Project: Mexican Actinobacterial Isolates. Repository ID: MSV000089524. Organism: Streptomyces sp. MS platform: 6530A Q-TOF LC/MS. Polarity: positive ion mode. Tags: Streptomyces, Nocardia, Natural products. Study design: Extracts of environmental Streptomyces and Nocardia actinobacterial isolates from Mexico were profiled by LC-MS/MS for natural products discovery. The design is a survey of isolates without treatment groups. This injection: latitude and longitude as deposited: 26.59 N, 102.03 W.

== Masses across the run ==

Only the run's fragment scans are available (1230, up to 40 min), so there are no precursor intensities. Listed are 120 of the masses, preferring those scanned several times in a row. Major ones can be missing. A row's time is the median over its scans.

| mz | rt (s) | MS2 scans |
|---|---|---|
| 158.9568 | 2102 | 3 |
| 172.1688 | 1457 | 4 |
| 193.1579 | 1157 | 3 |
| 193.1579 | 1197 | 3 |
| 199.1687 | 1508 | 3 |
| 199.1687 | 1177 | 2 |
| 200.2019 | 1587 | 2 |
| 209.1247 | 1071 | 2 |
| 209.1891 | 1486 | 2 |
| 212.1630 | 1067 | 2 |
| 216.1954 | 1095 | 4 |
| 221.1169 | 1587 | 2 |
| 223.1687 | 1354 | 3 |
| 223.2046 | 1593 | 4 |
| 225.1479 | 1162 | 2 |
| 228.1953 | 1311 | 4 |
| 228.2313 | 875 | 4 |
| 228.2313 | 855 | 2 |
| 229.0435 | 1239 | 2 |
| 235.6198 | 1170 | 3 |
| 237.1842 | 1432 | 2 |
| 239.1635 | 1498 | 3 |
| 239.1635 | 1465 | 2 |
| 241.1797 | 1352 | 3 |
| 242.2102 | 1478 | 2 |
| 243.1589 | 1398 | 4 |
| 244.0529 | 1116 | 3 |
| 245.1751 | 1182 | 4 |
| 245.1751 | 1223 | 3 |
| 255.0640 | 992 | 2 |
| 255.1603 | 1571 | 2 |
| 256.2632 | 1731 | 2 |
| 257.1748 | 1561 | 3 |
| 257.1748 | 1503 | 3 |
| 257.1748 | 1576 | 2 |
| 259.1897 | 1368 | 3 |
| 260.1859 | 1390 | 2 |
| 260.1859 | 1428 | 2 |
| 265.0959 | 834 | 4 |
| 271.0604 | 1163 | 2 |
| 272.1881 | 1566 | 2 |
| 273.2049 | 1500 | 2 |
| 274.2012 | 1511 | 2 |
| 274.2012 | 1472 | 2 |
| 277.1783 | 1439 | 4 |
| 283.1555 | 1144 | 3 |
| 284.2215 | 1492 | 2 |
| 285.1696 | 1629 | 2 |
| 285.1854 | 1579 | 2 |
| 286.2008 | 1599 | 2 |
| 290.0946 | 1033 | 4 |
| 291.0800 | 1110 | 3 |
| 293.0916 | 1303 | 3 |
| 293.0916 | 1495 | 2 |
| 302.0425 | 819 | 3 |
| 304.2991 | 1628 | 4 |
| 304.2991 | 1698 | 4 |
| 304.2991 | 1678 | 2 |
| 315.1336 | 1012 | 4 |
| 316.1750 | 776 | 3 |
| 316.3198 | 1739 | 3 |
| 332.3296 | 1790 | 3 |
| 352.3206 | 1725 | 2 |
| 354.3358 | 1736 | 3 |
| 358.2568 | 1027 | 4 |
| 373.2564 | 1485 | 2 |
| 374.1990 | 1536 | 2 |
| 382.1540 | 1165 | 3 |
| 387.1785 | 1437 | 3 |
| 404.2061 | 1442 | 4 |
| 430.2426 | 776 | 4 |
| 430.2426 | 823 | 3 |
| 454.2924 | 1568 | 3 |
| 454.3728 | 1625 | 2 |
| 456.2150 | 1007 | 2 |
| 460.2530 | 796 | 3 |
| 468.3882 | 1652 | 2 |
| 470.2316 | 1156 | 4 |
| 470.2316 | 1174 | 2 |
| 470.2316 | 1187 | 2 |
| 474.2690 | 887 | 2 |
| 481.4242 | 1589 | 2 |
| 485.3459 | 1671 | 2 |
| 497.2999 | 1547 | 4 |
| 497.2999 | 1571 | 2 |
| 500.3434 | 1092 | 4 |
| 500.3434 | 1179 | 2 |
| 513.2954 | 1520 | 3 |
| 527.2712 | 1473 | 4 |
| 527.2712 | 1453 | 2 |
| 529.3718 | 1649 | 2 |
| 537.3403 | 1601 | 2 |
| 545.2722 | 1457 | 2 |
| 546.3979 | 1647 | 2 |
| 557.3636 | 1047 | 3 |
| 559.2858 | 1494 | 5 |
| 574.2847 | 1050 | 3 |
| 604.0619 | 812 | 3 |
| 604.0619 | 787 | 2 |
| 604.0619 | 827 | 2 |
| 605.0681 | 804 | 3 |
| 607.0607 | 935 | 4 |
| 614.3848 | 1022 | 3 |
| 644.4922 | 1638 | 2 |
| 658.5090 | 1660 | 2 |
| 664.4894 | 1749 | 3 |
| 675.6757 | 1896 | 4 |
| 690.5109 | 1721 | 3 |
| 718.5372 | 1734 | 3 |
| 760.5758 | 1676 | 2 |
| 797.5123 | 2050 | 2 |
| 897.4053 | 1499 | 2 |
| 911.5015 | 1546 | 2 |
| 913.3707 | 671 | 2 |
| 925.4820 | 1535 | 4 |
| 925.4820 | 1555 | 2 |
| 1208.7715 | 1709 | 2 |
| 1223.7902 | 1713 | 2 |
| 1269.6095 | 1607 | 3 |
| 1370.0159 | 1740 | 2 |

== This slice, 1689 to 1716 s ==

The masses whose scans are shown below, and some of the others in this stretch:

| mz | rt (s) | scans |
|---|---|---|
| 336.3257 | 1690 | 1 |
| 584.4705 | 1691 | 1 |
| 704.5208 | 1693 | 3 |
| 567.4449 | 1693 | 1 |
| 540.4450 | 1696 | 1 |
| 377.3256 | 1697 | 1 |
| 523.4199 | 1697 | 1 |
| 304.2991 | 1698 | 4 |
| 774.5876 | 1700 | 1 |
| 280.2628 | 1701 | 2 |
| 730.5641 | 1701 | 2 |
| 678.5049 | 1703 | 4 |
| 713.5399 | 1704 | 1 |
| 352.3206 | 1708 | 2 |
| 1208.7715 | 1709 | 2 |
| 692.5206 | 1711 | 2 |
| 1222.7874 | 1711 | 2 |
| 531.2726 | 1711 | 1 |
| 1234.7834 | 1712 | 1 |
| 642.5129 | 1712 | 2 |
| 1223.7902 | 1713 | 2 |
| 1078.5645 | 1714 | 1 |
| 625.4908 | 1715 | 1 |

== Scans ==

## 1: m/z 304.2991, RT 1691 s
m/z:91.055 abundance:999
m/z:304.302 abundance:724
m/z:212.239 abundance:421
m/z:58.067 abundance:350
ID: [M]+ of C21H38N: Benzododecinium, CCCCCCCCCCCC[N+](C)(C)Cc1ccccc1, or an isomer much like it. Class: Benzene and substituted derivatives.
Peaks:
- 58.067 C3H8N+
- 91.055 C7H7+
- 212.239 C14H30N+ loss of C7H8
- 304.302 C21H38N+ (precursor)

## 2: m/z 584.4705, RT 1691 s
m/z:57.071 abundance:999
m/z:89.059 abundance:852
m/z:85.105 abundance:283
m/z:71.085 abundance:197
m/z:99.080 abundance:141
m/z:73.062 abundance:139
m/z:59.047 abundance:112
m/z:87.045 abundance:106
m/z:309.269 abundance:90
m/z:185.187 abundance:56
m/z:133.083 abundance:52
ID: Tentatively CCCCCCCCCCCCCCOCCOCCOCCOCCOCCOCCOCCOCCO or a related isomer (C30H62O9, [M+NH4]+).
Peaks:
- 57.071 C4H9+
- 71.085 C5H11+
- 87.045 C4H7O2+
- 89.059 C4H9O2+
- 99.080 C6H11O+

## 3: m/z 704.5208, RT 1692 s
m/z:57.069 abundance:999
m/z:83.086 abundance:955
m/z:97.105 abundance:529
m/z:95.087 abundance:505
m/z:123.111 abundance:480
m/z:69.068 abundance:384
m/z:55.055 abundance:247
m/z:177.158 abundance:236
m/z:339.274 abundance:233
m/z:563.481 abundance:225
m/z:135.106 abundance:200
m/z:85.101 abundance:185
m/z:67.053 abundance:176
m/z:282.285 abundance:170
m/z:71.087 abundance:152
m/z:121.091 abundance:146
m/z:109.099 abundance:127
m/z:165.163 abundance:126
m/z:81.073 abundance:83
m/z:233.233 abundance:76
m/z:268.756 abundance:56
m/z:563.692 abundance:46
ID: Ion formula probably C38H75NO8P+.
Peaks:
- 55.055 C4H7+
- 57.069 C4H9+
- 67.053 C5H7+
- 69.068 C5H9+
- 71.087 C5H11+
- 83.086 C6H11+
- 85.101 C6H13+
- 95.087 C7H11+
- 165.163 C12H21+

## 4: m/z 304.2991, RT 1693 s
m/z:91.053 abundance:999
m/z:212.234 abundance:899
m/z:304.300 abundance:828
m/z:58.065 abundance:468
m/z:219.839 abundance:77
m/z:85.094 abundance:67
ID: [M]+ of C21H38N: Benzododecinium, CCCCCCCCCCCC[N+](C)(C)Cc1ccccc1, or an isomer much like it.
Peaks:
- 58.065 C3H8N+
- 91.053 C7H7+
- 304.300 C21H38N+ (precursor)

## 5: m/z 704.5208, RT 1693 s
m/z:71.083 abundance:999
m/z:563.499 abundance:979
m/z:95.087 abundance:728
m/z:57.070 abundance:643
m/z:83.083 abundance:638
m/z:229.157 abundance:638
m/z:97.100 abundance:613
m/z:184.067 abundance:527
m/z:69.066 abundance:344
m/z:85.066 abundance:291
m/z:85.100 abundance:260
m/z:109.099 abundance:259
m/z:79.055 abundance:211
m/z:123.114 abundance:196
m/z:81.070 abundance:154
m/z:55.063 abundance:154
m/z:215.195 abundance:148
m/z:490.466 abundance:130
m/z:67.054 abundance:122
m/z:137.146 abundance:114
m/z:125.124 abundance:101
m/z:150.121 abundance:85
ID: PE 33:1, C38H74NO8P, [M+H]+; phosphatidylethanolamine by its class-specific fragments.
Peaks:
- 57.070 C4H9+
- 67.054 C5H7+
- 79.055 C6H7+
- 81.070 C6H9+
- 85.066 C5H9O+
- 85.100 C6H13+
- 95.087 C7H11+
- 97.100 C7H13+
- 229.157 C16H21O+
- 563.499 C36H67O4+ loss of C2H8NO4P

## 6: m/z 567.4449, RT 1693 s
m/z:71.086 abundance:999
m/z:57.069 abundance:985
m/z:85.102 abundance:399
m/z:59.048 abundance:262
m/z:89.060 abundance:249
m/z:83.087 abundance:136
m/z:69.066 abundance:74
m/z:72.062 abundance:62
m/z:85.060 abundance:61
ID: Appears at about the same time as scan 2, and together they fit one molecule, C30H62O9, as [M+NH4]+ there and [M+H]+ here. The ion is then C30H63O9+.
Peaks:
- 57.069 C4H9+
- 59.048 C3H7O+
- 71.086 C5H11+
- 83.087 C6H11+
- 85.102 C6H13+
- 89.060 C4H9O2+

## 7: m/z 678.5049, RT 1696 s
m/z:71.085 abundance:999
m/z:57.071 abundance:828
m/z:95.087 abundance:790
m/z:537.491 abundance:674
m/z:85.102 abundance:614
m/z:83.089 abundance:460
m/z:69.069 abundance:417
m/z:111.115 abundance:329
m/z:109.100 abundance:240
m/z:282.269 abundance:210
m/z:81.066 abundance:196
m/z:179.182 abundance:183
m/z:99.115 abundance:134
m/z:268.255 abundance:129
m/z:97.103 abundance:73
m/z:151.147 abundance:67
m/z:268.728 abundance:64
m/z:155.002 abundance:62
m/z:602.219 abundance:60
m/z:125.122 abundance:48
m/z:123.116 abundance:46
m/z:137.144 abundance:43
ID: Lipid: PE 31:0 (C36H72NO8P, [M+H]+).
Peaks:
- 57.071 C4H9+
- 69.069 C5H9+
- 71.085 C5H11+
- 85.102 C6H13+
- 95.087 C7H11+
- 97.103 C7H13+
- 99.115 C7H15+
- 109.100 C8H13+
- 111.115 C8H15+
- 123.116 C9H15+
- 151.147 C11H19+
- 537.491 C34H65O4+ loss of C2H8NO4P

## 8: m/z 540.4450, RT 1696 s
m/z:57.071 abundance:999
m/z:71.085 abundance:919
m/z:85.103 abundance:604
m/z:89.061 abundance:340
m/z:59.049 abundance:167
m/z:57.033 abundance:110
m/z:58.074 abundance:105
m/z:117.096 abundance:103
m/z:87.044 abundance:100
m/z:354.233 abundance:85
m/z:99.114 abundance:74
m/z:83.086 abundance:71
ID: Ion C28H62NO8+, likely [M+NH4]+ of C28H58O8; structure open.
Ranked candidates for C28H58O8 [M+NH4]+:
- 0.13 CCCCCCCCCCCCCCOCCOCCOCCOCCOCCOCCOCCO
- 0.10 CCCCCCCCCCOCC(C)OCC(C)OCC(C)OCC(C)OCCOCCOCCO (in silico)
- 0.07 CCCCCCCCCCCCOCC(C)OCC(C)OCCOCCOCCOCCOCCO
- 0.70 none of these
Peaks:
- 57.033 C3H5O+
- 57.071 C4H9+
- 59.049 C3H7O+
- 71.085 C5H11+
- 83.086 C6H11+
- 85.103 C6H13+
- 87.044 C4H7O2+

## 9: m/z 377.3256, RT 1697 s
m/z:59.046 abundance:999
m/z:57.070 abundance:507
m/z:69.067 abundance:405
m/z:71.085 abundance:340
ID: Ion C21H45O5+, likely [M+H]+ of C21H44O5; structure open. Some main peaks are unassigned, so the spectrum may be mixed.

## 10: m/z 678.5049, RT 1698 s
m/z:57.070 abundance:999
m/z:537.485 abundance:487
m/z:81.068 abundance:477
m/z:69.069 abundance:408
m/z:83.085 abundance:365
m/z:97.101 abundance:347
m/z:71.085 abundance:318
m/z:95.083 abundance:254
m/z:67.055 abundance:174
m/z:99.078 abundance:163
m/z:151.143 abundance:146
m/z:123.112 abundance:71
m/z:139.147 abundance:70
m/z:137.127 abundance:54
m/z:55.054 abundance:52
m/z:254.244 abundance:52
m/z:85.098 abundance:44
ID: phosphatidylethanolamine; PE 31:0; C36H72NO8P; [M+H]+. Sum composition; the individual chains are not resolved.
Peaks:
- 55.054 C4H7+
- 57.070 C4H9+
- 67.055 C5H7+
- 69.069 C5H9+
- 71.085 C5H11+
- 83.085 C6H11+
- 95.083 C7H11+
- 97.101 C7H13+
- 139.147 C10H19+
- 254.244 C16H32NO+
- 537.485 C34H65O4+ loss of C2H8NO4P

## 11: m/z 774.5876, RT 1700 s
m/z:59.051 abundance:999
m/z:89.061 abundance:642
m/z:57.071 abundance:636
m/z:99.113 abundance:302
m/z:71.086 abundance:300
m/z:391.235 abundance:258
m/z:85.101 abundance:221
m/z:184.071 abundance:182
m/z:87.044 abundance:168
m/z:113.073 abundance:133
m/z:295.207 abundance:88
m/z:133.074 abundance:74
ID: Ion formula probably C39H84NO13+.
Peaks:
- 57.071 C4H9+
- 59.051 C3H7O+
- 71.086 C5H11+
- 85.101 C6H13+
- 87.044 C4H7O2+
- 89.061 C4H9O2+
- 295.207 C21H27O+

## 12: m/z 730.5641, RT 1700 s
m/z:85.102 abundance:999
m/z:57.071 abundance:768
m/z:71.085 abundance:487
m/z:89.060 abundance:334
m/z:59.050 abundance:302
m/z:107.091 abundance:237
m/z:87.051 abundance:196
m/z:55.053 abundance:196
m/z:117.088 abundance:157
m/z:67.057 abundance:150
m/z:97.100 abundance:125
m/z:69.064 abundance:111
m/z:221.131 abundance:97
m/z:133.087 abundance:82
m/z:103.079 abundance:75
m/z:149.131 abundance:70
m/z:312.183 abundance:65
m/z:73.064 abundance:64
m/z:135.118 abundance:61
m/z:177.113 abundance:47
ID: Ion C37H80NO12+, likely [M+NH4]+ of C37H76O12; structure open.
Ranked candidates for C37H76O12 [M+NH4]+:
- 0.12 CCCCCCCCCCCCOCC(C)OCC(C)OCC(C)OCCOCCOCCOCCOCCOCCOCCOCCO (in silico)
- 0.06 CCCCCCCCCCCCCCCOCCOCCOCCOCCOCCOCCOCCOCCOCCOCCOCCO
- 0.82 none of these
Peaks:
- 55.053 C4H7+
- 57.071 C4H9+
- 59.050 C3H7O+
- 71.085 C5H11+
- 73.064 C4H9O+
- 85.102 C6H13+
- 89.060 C4H9O2+
- 97.100 C7H13+
- 133.087 C6H13O3+
- 135.118 C10H15+
- 149.131 C11H17+
- 177.113 C8H17O4+
- 221.131 C17H17+
- 312.183 C16H26NO5+

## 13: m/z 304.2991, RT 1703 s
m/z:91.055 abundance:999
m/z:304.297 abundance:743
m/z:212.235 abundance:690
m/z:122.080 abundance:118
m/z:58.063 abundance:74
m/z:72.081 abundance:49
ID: [M]+ of C21H38N: Benzododecinium, CCCCCCCCCCCC[N+](C)(C)Cc1ccccc1, or an isomer much like it.
Peaks:
- 72.081 C4H10N+
- 91.055 C7H7+
- 212.235 C14H30N+ loss of C7H8
- 304.297 C21H38N+ (precursor)

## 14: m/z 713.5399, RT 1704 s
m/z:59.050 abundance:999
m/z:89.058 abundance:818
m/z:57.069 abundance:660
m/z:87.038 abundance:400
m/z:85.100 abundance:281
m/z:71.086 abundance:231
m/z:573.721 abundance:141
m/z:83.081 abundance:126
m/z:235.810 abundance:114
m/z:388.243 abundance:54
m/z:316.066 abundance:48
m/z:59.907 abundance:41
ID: Elutes with scan 12, and together they fit one molecule, C37H76O12, as [M+NH4]+ there and [M+H]+ here. That would make the ion C37H77O12+.
Peaks:
- 57.069 C4H9+
- 59.050 C3H7O+
- 71.086 C5H11+
- 85.100 C6H13+

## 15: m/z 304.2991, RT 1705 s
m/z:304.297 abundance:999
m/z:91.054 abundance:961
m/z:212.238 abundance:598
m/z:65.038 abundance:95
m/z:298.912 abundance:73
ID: [M]+ of C21H38N: Benzododecinium, CCCCCCCCCCCC[N+](C)(C)Cc1ccccc1, or an isomer much like it. Class: Benzene and substituted derivatives.
Peaks:
- 65.038 C5H5+
- 91.054 C7H7+
- 212.238 C14H30N+ loss of C7H8
- 304.297 C21H38N+ (precursor)

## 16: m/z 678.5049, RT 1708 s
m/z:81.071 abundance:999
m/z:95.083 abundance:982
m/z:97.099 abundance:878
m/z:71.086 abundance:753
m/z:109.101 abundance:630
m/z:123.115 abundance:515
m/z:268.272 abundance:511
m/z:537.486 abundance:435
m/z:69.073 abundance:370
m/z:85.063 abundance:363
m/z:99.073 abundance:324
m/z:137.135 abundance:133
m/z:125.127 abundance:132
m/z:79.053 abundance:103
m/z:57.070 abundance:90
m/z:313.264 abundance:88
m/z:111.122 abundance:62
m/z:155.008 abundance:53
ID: Fragments are those of a phosphatidylethanolamine. Mass fits PE 31:0, C36H72NO8P, as [M+H]+. Sum composition; the individual chains are not resolved.
Peaks:
- 57.070 C4H9+
- 71.086 C5H11+
- 79.053 C6H7+
- 81.071 C6H9+
- 85.063 C5H9O+
- 97.099 C7H13+
- 109.101 C8H13+
- 123.115 C9H15+
- 537.486 C34H65O4+ loss of C2H8NO4P

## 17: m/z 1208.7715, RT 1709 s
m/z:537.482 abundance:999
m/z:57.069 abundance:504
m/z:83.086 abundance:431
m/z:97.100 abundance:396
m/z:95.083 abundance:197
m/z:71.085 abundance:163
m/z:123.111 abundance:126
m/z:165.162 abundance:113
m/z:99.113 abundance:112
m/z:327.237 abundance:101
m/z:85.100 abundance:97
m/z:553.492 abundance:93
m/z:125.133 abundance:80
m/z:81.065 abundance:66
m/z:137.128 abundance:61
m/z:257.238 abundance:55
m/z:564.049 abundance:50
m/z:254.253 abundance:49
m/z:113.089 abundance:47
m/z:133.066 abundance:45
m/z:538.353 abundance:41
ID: By mass alone: 125.133 C9H17+, 97.100 C7H13+, 85.100 C6H13+, 83.086 C6H11+, 71.085 C5H11+, 57.069 C4H9+. No formula scored well. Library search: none.

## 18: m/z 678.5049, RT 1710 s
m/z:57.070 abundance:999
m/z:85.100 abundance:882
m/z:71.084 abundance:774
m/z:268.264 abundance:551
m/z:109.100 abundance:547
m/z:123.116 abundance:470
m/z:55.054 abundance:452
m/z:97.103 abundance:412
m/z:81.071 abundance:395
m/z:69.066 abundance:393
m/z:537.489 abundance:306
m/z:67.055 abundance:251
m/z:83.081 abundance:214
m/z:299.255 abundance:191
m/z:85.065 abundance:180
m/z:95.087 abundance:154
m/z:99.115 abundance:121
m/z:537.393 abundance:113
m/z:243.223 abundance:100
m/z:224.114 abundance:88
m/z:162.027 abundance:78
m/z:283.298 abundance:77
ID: PE 31:0, C36H72NO8P, [M+H]+; phosphatidylethanolamine by its class-specific fragments. Sum composition; the individual chains are not resolved.
Peaks:
- 55.054 C4H7+
- 57.070 C4H9+
- 67.055 C5H7+
- 71.084 C5H11+
- 81.071 C6H9+
- 85.065 C5H9O+
- 85.100 C6H13+
- 95.087 C7H11+
- 97.103 C7H13+
- 99.115 C7H15+
- 109.100 C8H13+
- 123.116 C9H15+
- 268.264 C17H34NO+
- 283.298 C19H39O+
- 299.255 C18H35O3+
- 537.393 C28H58O7P+ loss of C8H15NO
- 537.489 C34H65O4+ loss of C2H8NO4P

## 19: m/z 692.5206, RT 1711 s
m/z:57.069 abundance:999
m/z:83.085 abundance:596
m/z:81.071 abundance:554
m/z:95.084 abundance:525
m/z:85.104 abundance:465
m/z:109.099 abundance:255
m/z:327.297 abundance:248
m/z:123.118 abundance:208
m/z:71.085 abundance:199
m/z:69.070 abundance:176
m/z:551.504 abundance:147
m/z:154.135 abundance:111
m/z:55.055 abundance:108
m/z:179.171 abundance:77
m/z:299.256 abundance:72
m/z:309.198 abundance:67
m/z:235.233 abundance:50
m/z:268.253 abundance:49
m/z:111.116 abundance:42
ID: Composition C37H75NO8P+; not identified further. Class: Glycerophospholipids.
Peaks:
- 55.055 C4H7+
- 57.069 C4H9+
- 69.070 C5H9+
- 71.085 C5H11+
- 81.071 C6H9+
- 83.085 C6H11+
- 95.084 C7H11+
- 111.116 C8H15+
- 123.118 C9H15+
- 299.256 C18H35O3+
- 551.504 C35H67O4+ loss of C2H8NO4P

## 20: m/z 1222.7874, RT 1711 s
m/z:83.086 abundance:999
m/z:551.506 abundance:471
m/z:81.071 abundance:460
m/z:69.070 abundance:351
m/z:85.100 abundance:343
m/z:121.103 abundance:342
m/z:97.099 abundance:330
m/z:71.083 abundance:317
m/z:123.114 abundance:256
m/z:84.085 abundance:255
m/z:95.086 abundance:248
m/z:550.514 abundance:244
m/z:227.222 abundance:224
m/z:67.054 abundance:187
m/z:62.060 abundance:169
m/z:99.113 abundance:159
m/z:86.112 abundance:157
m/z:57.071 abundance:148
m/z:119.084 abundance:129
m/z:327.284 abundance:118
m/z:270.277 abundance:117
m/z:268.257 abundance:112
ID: By mass alone: 121.103 C9H13+, 95.086 C7H11+, 85.100 C6H13+, 83.086 C6H11+, 81.071 C6H9+, 69.070 C5H9+, 62.060 C2H8NO+, 57.071 C4H9+. No formula scored well. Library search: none.

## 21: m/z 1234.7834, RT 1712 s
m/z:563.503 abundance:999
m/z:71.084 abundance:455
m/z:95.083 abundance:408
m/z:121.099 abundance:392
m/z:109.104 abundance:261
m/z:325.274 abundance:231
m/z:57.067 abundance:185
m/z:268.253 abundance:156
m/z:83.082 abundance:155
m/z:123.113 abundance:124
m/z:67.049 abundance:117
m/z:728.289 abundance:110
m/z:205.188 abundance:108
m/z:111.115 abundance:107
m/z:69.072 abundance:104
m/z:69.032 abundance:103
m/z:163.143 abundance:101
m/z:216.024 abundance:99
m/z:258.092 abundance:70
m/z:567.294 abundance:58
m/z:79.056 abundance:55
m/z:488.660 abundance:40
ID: By mass alone: 111.115 C8H15+, 71.084 C5H11+. No formula scored well. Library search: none.

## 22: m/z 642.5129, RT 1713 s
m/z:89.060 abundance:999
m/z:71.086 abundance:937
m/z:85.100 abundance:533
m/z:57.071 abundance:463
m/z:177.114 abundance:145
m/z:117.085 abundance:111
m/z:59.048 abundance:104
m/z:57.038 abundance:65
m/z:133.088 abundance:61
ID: Ion C33H72NO10+, likely [M+NH4]+ of C33H68O10; structure open. Class: Organooxygen compounds.
Ranked candidates for C33H68O10 [M+NH4]+:
- 0.15 CCCCCCCCCCCCOCC(C)OCC(C)OCC(C)OCCOCCOCCOCCOCCOCCO
- 0.06 CCCCCCCCCCCCCOCC(C)OCC(C)OCCOCCOCCOCCOCCOCCOCCO
- 0.79 none of these
Peaks:
- 57.071 C4H9+
- 59.048 C3H7O+
- 71.086 C5H11+
- 85.100 C6H13+
- 89.060 C4H9O2+

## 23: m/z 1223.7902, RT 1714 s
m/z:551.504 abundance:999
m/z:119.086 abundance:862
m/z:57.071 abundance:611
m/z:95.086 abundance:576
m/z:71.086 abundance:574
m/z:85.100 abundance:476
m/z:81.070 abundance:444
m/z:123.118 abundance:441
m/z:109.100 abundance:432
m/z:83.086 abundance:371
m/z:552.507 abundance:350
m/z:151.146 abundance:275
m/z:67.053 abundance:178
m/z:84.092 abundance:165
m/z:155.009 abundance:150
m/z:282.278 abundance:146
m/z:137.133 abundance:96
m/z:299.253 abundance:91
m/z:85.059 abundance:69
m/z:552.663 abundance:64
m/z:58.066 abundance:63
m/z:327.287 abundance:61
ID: By mass alone: 137.133 C10H17+, 123.118 C9H15+, 85.100 C6H13+, 83.086 C6H11+, 71.086 C5H11+, 58.066 C3H8N+, 57.071 C4H9+. No formula scored well. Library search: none.

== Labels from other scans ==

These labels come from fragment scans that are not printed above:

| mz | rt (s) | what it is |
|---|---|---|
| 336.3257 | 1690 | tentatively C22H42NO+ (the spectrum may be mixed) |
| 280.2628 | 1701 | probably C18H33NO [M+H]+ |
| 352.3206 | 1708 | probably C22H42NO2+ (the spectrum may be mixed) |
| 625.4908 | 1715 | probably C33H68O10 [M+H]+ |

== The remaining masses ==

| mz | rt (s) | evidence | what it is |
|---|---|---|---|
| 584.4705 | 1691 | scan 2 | tentatively CCCCCCCCCCCCCCOCCOCCOCCOCCOCCOCCOCCOCCO or an isomer, C30H62O9 [M+NH4]+, usually a lab contaminant |
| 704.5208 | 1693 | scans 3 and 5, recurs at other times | PE 33:1, C38H74NO8P [M+H]+ (perhaps background, or a peak's tail) |
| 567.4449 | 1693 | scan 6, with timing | probably [M+H]+ of the molecule that gives 584.4705 (tentatively CCCCCCCCCCCCCCOCCOCCOCCOCCOCCOCCOCCOCCO or an isomer), usually a lab contaminant |
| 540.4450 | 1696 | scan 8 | probably C28H58O8 [M+NH4]+, in a PEG-type series, so probably a contaminant |
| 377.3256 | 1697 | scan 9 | probably C21H44O5 [M+H]+ (the spectrum may be mixed), in a PEG-type series, so probably a contaminant |
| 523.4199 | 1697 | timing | probably [M+H]+ of the molecule that gives 540.4450 (C28H58O8), in a PEG-type series, so probably a contaminant |
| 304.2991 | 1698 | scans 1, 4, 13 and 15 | Benzododecinium or an isomer, C21H38N [M]+, usually a lab contaminant |
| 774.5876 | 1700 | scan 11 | tentatively C39H84NO13+ |
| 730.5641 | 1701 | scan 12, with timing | probably [M+NH4]+ of the molecule that gives 713.5399 (C37H76O12) |
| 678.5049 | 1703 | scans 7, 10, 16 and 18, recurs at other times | PE 31:0, C36H72NO8P [M+H]+ (perhaps background, or a peak's tail) |
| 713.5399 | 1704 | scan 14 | probably C37H76O12 [M+H]+ |
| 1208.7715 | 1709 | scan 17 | unassigned |
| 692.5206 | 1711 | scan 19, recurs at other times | C37H75NO8P+ (perhaps background, or a peak's tail) |
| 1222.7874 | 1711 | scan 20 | unassigned |
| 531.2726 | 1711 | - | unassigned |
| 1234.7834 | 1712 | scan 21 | unassigned |
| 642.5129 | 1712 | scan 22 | probably C33H68O10 [M+NH4]+ |
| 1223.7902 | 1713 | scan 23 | unassigned |
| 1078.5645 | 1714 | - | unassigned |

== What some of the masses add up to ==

- At 1691 s, 2 masses probably come from one molecule, tentatively CCCCCCCCCCCCCCOCCOCCOCCOCCOCCOCCOCCOCCO or an isomer (C30H62O9), usually a lab contaminant: 584.4705 [M+NH4]+ and 567.4449 [M+H]+.
- At 1696 s, 2 masses probably come from one molecule, C28H58O8, in a PEG-type series, so probably a contaminant: 540.4450 [M+NH4]+ and 523.4199 [M+H]+.
- At 1704 s, 2 masses probably come from one molecule, C37H76O12: 713.5399 [M+H]+ and 730.5641 [M+NH4]+.